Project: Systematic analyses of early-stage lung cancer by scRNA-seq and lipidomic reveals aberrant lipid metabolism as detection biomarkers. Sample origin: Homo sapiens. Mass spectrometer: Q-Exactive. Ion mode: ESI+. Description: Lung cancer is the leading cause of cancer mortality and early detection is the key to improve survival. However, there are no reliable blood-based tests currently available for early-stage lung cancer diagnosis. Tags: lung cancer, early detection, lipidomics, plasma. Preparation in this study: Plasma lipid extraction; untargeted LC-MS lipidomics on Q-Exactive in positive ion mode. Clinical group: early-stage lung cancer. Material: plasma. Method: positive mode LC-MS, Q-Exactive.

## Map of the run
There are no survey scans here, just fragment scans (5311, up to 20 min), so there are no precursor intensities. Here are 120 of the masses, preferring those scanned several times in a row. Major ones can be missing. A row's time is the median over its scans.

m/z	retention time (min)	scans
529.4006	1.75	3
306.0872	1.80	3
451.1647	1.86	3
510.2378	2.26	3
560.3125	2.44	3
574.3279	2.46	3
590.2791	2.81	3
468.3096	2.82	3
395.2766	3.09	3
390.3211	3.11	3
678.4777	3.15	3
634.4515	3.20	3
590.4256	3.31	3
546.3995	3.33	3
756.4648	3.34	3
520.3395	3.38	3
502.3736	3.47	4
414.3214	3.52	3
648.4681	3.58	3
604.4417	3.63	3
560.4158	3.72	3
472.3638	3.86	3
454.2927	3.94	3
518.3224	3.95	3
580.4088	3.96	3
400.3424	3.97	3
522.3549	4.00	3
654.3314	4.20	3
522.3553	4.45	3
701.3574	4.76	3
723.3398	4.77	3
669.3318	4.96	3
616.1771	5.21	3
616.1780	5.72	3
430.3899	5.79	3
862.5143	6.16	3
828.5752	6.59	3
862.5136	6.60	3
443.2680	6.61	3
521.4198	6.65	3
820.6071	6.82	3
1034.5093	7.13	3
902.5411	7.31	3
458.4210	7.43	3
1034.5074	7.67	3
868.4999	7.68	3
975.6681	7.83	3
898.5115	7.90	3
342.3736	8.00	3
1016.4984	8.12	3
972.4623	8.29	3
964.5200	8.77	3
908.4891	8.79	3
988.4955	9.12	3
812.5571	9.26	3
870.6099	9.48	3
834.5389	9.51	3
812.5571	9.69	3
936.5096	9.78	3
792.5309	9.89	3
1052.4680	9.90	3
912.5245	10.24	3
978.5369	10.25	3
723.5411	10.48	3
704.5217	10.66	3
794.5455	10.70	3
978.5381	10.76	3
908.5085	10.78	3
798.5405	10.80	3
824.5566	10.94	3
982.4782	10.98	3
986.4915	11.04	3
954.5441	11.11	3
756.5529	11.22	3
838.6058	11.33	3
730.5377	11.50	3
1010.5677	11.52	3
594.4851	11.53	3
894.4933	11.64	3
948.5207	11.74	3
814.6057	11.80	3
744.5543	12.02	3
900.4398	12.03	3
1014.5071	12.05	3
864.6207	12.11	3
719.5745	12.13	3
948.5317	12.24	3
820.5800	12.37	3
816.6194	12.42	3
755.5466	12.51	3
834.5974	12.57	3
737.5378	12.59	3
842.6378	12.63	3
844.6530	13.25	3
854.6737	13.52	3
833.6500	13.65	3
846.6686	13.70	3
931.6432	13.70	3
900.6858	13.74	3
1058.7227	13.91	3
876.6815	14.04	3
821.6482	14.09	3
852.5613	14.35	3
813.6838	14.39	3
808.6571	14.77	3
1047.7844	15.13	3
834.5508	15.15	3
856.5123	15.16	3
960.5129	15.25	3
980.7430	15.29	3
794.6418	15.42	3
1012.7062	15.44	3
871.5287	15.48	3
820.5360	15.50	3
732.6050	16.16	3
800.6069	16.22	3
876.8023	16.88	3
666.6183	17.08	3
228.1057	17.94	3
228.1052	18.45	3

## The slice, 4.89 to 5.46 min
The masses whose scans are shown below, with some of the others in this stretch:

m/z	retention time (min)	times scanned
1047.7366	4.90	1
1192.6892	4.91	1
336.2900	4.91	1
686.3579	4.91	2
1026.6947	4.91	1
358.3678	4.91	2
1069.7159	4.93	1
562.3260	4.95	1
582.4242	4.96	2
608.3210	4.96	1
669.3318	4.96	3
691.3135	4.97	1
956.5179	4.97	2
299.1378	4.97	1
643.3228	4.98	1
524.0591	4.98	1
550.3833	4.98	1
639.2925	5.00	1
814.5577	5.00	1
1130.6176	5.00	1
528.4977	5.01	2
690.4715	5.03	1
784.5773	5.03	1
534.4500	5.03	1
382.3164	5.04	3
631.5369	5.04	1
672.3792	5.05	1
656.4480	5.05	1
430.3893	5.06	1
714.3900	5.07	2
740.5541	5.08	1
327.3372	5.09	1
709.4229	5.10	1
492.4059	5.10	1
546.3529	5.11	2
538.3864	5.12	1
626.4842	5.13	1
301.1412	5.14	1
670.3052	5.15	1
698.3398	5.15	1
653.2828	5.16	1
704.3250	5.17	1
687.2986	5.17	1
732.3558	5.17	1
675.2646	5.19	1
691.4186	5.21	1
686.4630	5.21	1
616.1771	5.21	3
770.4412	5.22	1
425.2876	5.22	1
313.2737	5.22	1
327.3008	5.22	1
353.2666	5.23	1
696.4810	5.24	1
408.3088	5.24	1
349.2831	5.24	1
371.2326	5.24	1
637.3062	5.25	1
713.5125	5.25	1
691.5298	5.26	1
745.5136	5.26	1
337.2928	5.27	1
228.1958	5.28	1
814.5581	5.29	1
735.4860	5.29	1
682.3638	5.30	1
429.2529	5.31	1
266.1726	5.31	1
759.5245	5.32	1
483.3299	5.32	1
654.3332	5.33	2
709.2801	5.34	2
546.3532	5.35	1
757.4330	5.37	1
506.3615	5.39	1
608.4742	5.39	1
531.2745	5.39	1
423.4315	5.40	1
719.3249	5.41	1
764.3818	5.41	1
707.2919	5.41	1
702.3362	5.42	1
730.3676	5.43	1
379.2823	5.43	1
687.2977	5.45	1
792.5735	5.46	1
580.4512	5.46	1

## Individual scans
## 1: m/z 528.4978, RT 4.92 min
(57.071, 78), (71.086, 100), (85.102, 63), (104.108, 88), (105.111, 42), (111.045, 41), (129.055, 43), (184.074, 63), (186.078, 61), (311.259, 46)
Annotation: Formula candidates: C32H66NO4+ 0.87. Under C32H66NO4+: peaks explained: 129.055 C6H9O3+, 111.045 C6H7O2+, 85.102 C6H13+, 71.086 C5H11+, 57.071 C4H9+. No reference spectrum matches.

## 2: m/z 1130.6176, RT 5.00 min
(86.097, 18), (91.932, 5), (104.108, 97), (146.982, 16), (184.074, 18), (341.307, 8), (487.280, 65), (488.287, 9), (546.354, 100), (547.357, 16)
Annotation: Small ions: 104.108 C5H14NO+, 86.097 C5H12N+. Possible markers: 104.108 (choline). Formula: undetermined. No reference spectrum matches.

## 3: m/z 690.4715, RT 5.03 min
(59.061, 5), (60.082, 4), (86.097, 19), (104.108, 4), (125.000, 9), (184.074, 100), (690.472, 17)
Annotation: Tentatively the lipid PC 28:2;O (C36H68NO9P, [M+H]+). A better scan would help confirm this. Estimated probability 0.71.
Peaks: 60.082 = C3H10N+ | 86.097 = C5H12N+ | 104.108 = C5H14NO+ | 125.000 = C2H6O4P+ | 690.472 = C36H69NO9P+ (precursor)

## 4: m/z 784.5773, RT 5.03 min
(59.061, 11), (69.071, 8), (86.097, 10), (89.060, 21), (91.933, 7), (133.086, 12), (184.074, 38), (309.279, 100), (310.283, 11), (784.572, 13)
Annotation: Small ions: 89.060 C4H9O2+, 86.097 C5H12N+, 69.071 C5H9+, 59.061 C2H7N2+. Possible markers: 89.060 (polyethylene glycol unit). Formula: undetermined. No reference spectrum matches.

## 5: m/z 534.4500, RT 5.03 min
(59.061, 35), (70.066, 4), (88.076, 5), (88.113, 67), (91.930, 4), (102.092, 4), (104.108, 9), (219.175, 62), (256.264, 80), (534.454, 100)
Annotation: Formula candidates: C33H60NO4+ 0.57. Under C33H60NO4+: fragment formulas: 256.264 C16H34NO+, 219.175 C15H23O+, 104.108 C5H14NO+, 102.092 C5H12NO+, 88.113 C5H14N+, 88.076 C4H10NO+, 70.066 C4H8N+. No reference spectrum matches.

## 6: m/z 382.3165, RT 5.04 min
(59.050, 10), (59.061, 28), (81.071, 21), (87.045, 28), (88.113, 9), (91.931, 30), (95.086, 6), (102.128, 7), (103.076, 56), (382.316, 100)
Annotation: Small ions: 102.128 C6H16N+, 95.086 C7H11+, 88.113 C5H14N+, 87.045 C4H7O2+, 81.071 C6H9+, 59.061 C2H7N2+, 59.050 C3H7O+. Formula: undetermined. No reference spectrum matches.

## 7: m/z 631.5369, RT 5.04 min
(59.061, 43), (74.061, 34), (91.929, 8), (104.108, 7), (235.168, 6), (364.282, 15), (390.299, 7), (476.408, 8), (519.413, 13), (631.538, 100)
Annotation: Small ions: 104.108 C5H14NO+, 74.061 C3H8NO+, 59.061 C2H7N2+. Possible markers: 104.108 (choline). Formula candidates: C36H76N2O2PS+ 0.69. The first would be C36H75N2O2PS as [M+H]+. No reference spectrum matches.

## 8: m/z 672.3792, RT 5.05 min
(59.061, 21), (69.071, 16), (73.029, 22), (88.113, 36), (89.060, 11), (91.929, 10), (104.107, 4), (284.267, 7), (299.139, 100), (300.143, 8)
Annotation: Small ions: 89.060 C4H9O2+, 88.113 C5H14N+, 73.029 C3H5O2+, 69.071 C5H9+, 59.061 C2H7N2+. Formula: undetermined. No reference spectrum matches.

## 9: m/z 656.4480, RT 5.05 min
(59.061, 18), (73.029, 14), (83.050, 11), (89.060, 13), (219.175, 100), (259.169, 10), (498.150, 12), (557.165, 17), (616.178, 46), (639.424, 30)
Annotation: Losses from the precursor: NH3 to 639.424. Small ions: 89.060 C4H9O2+, 73.029 C3H5O2+, 59.061 C2H7N2+. Formula: undetermined. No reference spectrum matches.

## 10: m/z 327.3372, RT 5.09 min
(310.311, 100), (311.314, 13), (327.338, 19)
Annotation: C20H43N2O+; most likely C20H42N2O as [M+H]+. No structure assigned. Estimated probability 0.99.
Peaks: 310.311 = C20H40NO+ loss of NH3 | 327.338 = C20H43N2O+ (precursor)

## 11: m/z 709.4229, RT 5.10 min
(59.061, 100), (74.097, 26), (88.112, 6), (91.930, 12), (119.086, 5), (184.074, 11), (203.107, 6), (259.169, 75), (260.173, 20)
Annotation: Small ions: 88.112 C5H14N+, 74.097 C4H12N+, 59.061 C2H7N2+. Formula: undetermined. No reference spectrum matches.

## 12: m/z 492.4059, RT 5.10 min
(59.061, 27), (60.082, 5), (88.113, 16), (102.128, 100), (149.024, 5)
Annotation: Ion formula probably C30H54NO4+. Estimated probability 0.65.
Peaks: 60.082 = C3H10N+ | 88.113 = C5H14N+ | 102.128 = C6H16N+ | 149.024 = C8H5O3+

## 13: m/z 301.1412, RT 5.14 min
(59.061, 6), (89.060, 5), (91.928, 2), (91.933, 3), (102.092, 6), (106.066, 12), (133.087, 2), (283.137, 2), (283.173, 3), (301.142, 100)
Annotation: Small ions: 106.066 C7H8N+, 89.060 C4H9O2+, 59.061 C2H7N2+. Possible markers: 89.060 (polyethylene glycol unit). Formula: undetermined. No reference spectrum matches.

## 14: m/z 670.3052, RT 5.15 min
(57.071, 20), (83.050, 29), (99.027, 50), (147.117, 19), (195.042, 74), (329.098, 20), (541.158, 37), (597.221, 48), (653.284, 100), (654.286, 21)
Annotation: Losses from the precursor: NH3 to 653.284. Small ions: 147.117 C11H15+, 57.071 C4H9+. Formula: undetermined. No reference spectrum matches.

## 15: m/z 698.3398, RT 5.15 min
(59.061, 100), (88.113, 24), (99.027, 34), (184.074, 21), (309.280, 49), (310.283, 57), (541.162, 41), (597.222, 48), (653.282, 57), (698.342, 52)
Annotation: Losses from the precursor: C2H7N to 653.282. Small ions: 88.113 C5H14N+, 59.061 C2H7N2+. Formula: undetermined. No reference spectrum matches.

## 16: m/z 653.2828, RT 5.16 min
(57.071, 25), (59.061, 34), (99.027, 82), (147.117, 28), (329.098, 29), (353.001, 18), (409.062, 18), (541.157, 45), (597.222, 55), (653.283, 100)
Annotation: Losses from the precursor: C4H8 to 597.222. Small ions: 59.061 C2H7N2+, 57.071 C4H9+. Formula: undetermined. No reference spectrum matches.

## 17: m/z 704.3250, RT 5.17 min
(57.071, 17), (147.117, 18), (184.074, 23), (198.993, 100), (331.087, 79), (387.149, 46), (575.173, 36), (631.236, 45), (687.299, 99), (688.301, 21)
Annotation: Losses from the precursor: NH3 to 687.299. Small ions: 147.117 C11H15+, 57.071 C4H9+. Formula: undetermined. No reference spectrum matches.

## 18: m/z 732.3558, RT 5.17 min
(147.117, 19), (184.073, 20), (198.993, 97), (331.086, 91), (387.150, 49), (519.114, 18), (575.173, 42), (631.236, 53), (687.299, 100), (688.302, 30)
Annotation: Losses from the precursor: C2H7N to 687.299. Small ions: 147.117 C11H15+. Formula: undetermined. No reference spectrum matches.

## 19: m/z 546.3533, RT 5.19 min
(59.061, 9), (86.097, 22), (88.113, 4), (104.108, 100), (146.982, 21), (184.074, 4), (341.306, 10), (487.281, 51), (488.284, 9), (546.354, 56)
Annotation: C26H54NNaO7P+; most likely C26H54NO7P as [M+Na]+. No structure assigned. Estimated probability 0.98.
Peaks: 86.097 = C5H12N+ | 88.113 = C5H14N+ | 104.108 = C5H14NO+ | 146.982 = C2H5NaO4P+ | 341.306 = C21H41O3+ | 487.281 = C23H45NaO7P+ loss of C3H9N | 546.354 = C26H54NNaO7P+ (precursor)

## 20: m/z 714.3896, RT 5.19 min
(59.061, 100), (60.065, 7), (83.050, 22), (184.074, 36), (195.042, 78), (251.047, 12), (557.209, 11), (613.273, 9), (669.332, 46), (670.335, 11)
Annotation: Losses from the precursor: C2H7N to 669.332. Small ions: 59.061 C2H7N2+. Formula: undetermined. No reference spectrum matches.

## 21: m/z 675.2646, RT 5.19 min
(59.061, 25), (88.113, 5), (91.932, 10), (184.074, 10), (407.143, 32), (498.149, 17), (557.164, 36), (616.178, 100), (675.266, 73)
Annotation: Small ions: 88.113 C5H14N+, 59.061 C2H7N2+. Formula: undetermined. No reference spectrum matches.

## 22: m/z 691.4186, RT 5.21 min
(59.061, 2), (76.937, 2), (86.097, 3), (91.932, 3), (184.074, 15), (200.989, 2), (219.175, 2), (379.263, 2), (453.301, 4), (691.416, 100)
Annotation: Small ions: 86.097 C5H12N+, 59.061 C2H7N2+. Formula: undetermined. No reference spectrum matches.

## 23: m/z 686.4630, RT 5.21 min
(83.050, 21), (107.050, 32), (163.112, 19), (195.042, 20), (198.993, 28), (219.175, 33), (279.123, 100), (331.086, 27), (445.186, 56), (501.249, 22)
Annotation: C40H64NO8+; most likely C40H60O8 as [M+NH4]+. No structure assigned. Estimated probability 0.90.
Peaks: 83.050 = C5H7O+ | 107.050 = C7H7O+ | 163.112 = C11H15O+ | 219.175 = C15H23O+ | 279.123 = C15H19O5+ | 445.186 = C24H29O8+ | 501.249 = C28H37O8+
Possible structures for C40H60O8 [M+NH4]+ (probability): CC(C)(C)c1cc(CCC(=O)OCC2(COC(=O)CCc3cc(C(C)(C)C)c(O)c(C(C)(C)C)c3)COCOC2)cc(C(C)(C)C)c1O (in silico): 0.19 | CC(COC=O)(COC(=O)CCc1cc(C(C)(C)C)c(O)c(C(C)(C)C)c1)COC(=O)CCc1cc(C(C)(C)C)c(O)c(C(C)(C)C)c1: 0.05 | none of these: 0.76

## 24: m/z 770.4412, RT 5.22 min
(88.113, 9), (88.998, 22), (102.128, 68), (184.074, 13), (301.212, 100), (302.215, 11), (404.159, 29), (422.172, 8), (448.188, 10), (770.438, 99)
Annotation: Small ions: 102.128 C6H16N+, 88.113 C5H14N+. Formula: undetermined. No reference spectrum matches.

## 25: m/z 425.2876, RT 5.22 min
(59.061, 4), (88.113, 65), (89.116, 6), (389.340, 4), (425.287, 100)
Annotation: Small ions: 88.113 C5H14N+, 59.061 C2H7N2+. Formula: undetermined. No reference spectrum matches.

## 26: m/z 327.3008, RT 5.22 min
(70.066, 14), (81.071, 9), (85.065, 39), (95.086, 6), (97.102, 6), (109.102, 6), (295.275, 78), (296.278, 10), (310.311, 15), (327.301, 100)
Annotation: C19H39N2O2+; most likely C19H38N2O2 as [M+H]+. No structure assigned. Estimated probability 0.85.
Peaks: 70.066 = C4H8N+ | 81.071 = C6H9+ | 85.065 = C5H9O+ | 95.086 = C7H11+ | 97.102 = C7H13+ | 109.102 = C8H13+ | 295.275 = C18H35N2O+ loss of CH4O | 327.301 = C19H39N2O2+ (precursor)

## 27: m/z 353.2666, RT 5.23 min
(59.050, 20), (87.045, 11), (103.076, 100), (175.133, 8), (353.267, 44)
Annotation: Formula candidates: C21H37O4+ 0.54. The first would be C21H36O4 as [M+H]+. Under C21H37O4+: fragments: 175.133 C9H19O3+, 103.076 C5H11O2+, 87.045 C4H7O2+, 59.050 C3H7O+. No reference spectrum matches.

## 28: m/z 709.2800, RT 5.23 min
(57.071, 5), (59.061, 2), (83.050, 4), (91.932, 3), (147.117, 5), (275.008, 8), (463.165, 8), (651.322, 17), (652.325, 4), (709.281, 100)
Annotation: Small ions: 59.061 C2H7N2+, 57.071 C4H9+. Formula: undetermined. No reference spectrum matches.

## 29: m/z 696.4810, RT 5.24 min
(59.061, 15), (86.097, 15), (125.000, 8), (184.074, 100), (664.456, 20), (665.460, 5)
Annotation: Losses from the precursor: CH4O to 664.456. Small ions: 86.097 C5H12N+, 59.061 C2H7N2+. Formula: undetermined. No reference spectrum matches.

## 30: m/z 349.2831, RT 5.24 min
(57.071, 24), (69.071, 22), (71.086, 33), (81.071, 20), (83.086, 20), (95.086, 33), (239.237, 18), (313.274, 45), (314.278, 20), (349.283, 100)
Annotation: Appears at about the same time as scan 26, and the two masses fit one molecule, C19H38N2O2, as [M+H]+ there and [M+Na]+ here. That would make the ion C19H38N2NaO2+.
Peaks: 57.071 = C4H9+ | 69.071 = C5H9+ | 71.086 = C5H11+ | 81.071 = C6H9+ | 83.086 = C6H11+ | 95.086 = C7H11+ | 239.237 = C16H31O+ | 349.283 = C19H38N2NaO2+ (precursor)

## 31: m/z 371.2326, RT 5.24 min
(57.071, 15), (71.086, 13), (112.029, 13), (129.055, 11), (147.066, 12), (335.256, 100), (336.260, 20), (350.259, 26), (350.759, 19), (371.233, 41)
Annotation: C19H37ClNaO3+; most likely C19H37ClO3 as [M+Na]+. No structure assigned. A better scan would help confirm this. Estimated probability 0.85.
Peaks: 57.071 = C4H9+ | 71.086 = C5H11+ | 335.256 = C19H36NaO3+ loss of HCl | 371.233 = C19H37ClNaO3+ (precursor)
Possible structures for C19H37ClO3 [M+Na]+ (probability): methyl 9-chloro-10-hydroxyoctadecanoate, CCCCCCCCC(O)C(Cl)CCCCCCCC(=O)OC: 0.09 | methyl 10-chloro-9-hydroxyoctadecanoate, CCCCCCCCC(Cl)C(O)CCCCCCCC(=O)OC: 0.08 | (3-chloro-2-hydroxypropyl) hexadecanoate, CCCCCCCCCCCCCCCC(=O)OCC(O)CCl: 0.06 | methyl 11-chloro-12-hydroxyoctadecanoate, CCCCCCC(O)C(Cl)CCCCCCCCCC(=O)OC: 0.05 | methyl 12-chloro-11-hydroxyoctadecanoate, CCCCCCC(Cl)C(O)CCCCCCCCCC(=O)OC: 0.04 | none of these: 0.68

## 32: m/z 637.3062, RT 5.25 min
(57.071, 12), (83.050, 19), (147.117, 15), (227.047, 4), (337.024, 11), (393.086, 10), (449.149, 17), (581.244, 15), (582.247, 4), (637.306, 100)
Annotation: Ion formula probably C33H51O8P2+. Estimated probability 0.76.
Peaks: 57.071 = C4H9+ | 83.050 = C5H7O+ | 147.117 = C11H15+ | 227.047 = C10H12O4P+ | 393.086 = C15H23O8P2+ | 449.149 = C19H31O8P2+ | 581.244 = C29H43O8P2+ loss of C4H8 | 637.306 = C33H51O8P2+ (precursor)

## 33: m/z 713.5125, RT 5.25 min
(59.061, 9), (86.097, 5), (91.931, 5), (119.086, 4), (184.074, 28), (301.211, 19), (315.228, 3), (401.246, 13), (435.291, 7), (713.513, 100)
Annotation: Small ions: 119.086 C9H11+, 86.097 C5H12N+, 59.061 C2H7N2+. Formula: undetermined. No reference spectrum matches.

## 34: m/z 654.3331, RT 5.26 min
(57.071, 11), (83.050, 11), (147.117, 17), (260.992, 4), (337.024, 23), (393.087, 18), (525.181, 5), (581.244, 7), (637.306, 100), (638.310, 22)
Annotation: Tentatively CC(C)(C)c1ccc(OP2(=O)OCC3(CO2)COP(=O)(Oc2ccc(C(C)(C)C)cc2C(C)(C)C)OC3)c(C(C)(C)C)c1 (C33H50O8P2, [M+NH4]+). Estimated probability 0.63.
Peaks: 57.071 = C4H9+ | 83.050 = C5H7O+ | 147.117 = C11H15+ | 393.087 = C15H23O8P2+ | 525.181 = C25H35O8P2+ | 581.244 = C29H43O8P2+ loss of C4H11N | 637.306 = C33H51O8P2+ loss of NH3
Possible structures for C33H50O8P2 [M+NH4]+ (probability): CC(C)(C)c1ccc(OP2(=O)OCC3(CO2)COP(=O)(Oc2ccc(C(C)(C)C)cc2C(C)(C)C)OC3)c(C(C)(C)C)c1: 0.63 | none of these: 0.37

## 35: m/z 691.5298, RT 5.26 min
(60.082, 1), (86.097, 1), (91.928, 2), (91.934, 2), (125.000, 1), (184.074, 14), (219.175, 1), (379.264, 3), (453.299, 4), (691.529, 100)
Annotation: Small ions: 86.097 C5H12N+, 60.082 C3H10N+. Formula: undetermined. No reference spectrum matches.

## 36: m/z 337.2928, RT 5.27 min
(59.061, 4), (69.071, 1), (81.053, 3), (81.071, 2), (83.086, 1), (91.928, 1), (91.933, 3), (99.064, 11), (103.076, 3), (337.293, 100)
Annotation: Small ions: 83.086 C6H11+, 81.071 C6H9+, 69.071 C5H9+, 59.061 C2H7N2+. Formula: undetermined. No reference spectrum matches.

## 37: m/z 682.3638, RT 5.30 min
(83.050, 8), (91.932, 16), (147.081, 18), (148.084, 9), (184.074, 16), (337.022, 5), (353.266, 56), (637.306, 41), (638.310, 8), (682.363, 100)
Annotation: Losses from the precursor: C2H7N to 637.306. Formula: undetermined. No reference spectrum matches.

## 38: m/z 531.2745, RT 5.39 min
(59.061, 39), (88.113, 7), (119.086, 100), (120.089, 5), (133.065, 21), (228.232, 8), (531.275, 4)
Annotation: Small ions: 119.086 C9H11+, 88.113 C5H14N+, 59.061 C2H7N2+. Formula: undetermined. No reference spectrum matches.

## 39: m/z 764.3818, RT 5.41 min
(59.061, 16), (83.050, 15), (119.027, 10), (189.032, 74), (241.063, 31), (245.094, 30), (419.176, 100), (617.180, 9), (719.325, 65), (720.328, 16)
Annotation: Losses from the precursor: C2H7N to 719.325. Small ions: 59.061 C2H7N2+. Formula: undetermined. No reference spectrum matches.

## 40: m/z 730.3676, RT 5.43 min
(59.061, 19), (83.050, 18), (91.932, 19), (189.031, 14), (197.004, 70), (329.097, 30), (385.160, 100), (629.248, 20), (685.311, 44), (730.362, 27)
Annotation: Losses from the precursor: C2H7N to 685.311. Small ions: 59.061 C2H7N2+. Formula: undetermined. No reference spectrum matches.

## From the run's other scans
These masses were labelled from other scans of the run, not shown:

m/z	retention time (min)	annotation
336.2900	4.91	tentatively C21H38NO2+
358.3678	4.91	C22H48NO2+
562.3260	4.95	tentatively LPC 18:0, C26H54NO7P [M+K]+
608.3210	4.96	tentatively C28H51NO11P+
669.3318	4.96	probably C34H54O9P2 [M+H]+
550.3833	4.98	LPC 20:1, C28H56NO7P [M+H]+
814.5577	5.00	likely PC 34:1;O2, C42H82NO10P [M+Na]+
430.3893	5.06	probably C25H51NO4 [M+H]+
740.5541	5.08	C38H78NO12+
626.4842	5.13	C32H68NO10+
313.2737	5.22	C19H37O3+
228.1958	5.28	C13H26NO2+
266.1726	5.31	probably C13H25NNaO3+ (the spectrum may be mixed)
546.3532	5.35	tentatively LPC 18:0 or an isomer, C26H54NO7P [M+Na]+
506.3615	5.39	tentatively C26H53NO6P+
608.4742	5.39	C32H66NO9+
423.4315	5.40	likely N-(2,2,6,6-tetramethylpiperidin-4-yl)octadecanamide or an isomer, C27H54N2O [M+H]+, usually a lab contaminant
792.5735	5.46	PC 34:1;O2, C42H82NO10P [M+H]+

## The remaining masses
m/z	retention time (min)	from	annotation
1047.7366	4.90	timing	probably [2M+H]+ of the molecule that gives 562.3260 (tentatively LPC 18:0)
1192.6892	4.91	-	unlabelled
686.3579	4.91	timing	probably [M+NH4]+ of the molecule that gives 669.3318 (C34H54O9P2)
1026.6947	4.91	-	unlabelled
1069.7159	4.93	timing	probably [2M+Na]+ of the molecule that gives 562.3260 (tentatively LPC 18:0)
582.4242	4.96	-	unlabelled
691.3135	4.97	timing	probably [M+Na]+ of the molecule that gives 669.3318 (C34H54O9P2)
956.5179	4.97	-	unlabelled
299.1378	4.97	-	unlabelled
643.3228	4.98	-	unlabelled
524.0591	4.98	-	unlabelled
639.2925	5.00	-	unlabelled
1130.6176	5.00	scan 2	unlabelled
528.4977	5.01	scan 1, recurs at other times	unlabelled (perhaps background, or a peak's tail)
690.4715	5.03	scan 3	tentatively PC 28:2;O, C36H68NO9P [M+H]+
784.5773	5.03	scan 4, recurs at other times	unlabelled (perhaps background, or a peak's tail)
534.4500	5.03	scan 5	unlabelled
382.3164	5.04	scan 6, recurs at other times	unlabelled (perhaps background, or a peak's tail)
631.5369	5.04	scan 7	unlabelled
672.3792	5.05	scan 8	unlabelled
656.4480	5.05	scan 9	unlabelled
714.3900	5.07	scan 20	unlabelled
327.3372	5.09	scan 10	probably C20H42N2O [M+H]+
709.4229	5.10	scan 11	unlabelled
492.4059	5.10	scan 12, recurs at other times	tentatively C30H54NO4+ (perhaps background, or a peak's tail)
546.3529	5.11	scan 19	probably C26H54NO7P [M+Na]+
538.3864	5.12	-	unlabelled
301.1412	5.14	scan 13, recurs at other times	unlabelled (perhaps background, or a peak's tail)
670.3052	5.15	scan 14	unlabelled
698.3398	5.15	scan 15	unlabelled
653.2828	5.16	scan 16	unlabelled
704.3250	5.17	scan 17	unlabelled
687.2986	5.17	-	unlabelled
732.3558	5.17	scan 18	unlabelled
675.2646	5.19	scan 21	unlabelled
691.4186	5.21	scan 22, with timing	probably [M+Na]+ of the molecule that gives 686.4630 (C40H60O8)
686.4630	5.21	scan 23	probably C40H60O8 [M+NH4]+
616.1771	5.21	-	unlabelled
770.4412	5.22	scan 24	unlabelled
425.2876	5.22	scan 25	unlabelled
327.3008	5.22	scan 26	probably C19H38N2O2 [M+H]+
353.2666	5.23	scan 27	unlabelled
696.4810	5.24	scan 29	unlabelled
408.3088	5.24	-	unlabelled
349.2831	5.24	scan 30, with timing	probably [M+Na]+ of the molecule that gives 327.3008 (C19H38N2O2)
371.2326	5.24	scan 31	probably C19H37ClO3 [M+Na]+
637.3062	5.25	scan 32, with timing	probably [M+H]+ of the molecule that gives 654.3332 (C33H50O8P2), usually a lab contaminant
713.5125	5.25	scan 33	unlabelled
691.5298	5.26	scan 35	unlabelled
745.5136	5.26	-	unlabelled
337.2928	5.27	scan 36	unlabelled
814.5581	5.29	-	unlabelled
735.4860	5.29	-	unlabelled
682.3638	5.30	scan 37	unlabelled
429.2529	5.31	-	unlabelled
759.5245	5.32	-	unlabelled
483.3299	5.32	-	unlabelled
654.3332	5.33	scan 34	tentatively CC(C)(C)c1ccc(OP2(=O)OCC3(CO2)COP(=O)(Oc2ccc(C(C)(C)C)cc2C(C)(C)C)OC3)c(C(C)(C)C)c1, C33H50O8P2 [M+NH4]+, usually a lab contaminant
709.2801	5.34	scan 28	unlabelled
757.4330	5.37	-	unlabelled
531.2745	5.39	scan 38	unlabelled
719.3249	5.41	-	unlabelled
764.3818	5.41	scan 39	unlabelled
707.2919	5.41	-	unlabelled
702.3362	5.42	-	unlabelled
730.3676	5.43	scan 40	unlabelled
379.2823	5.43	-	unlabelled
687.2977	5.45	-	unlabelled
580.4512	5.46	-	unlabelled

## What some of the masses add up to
- At 4.95 min, 3 masses probably come from one molecule, tentatively LPC 18:0 (C26H54NO7P): 562.3260 [M+K]+, 1047.7366 [2M+H]+ and 1069.7159 [2M+Na]+.
- At 4.96 min, 3 masses probably come from one molecule, C34H54O9P2: 669.3318 [M+H]+, 691.3135 [M+Na]+ and 686.3579 [M+NH4]+.
- At 5.21 min, 2 masses probably come from one molecule, C40H60O8: 686.4630 [M+NH4]+ and 691.4186 [M+Na]+.
- At 5.22 min, 2 masses probably come from one molecule, C19H38N2O2: 327.3008 [M+H]+ and 349.2831 [M+Na]+.
- At 5.33 min, 2 masses probably come from one molecule, tentatively CC(C)(C)c1ccc(OP2(=O)OCC3(CO2)COP(=O)(Oc2ccc(C(C)(C)C)cc2C(C)(C)C)OC3)c(C(C)(C)C)c1 (C33H50O8P2), usually a lab contaminant: 654.3332 [M+NH4]+ and 637.3062 [M+H]+.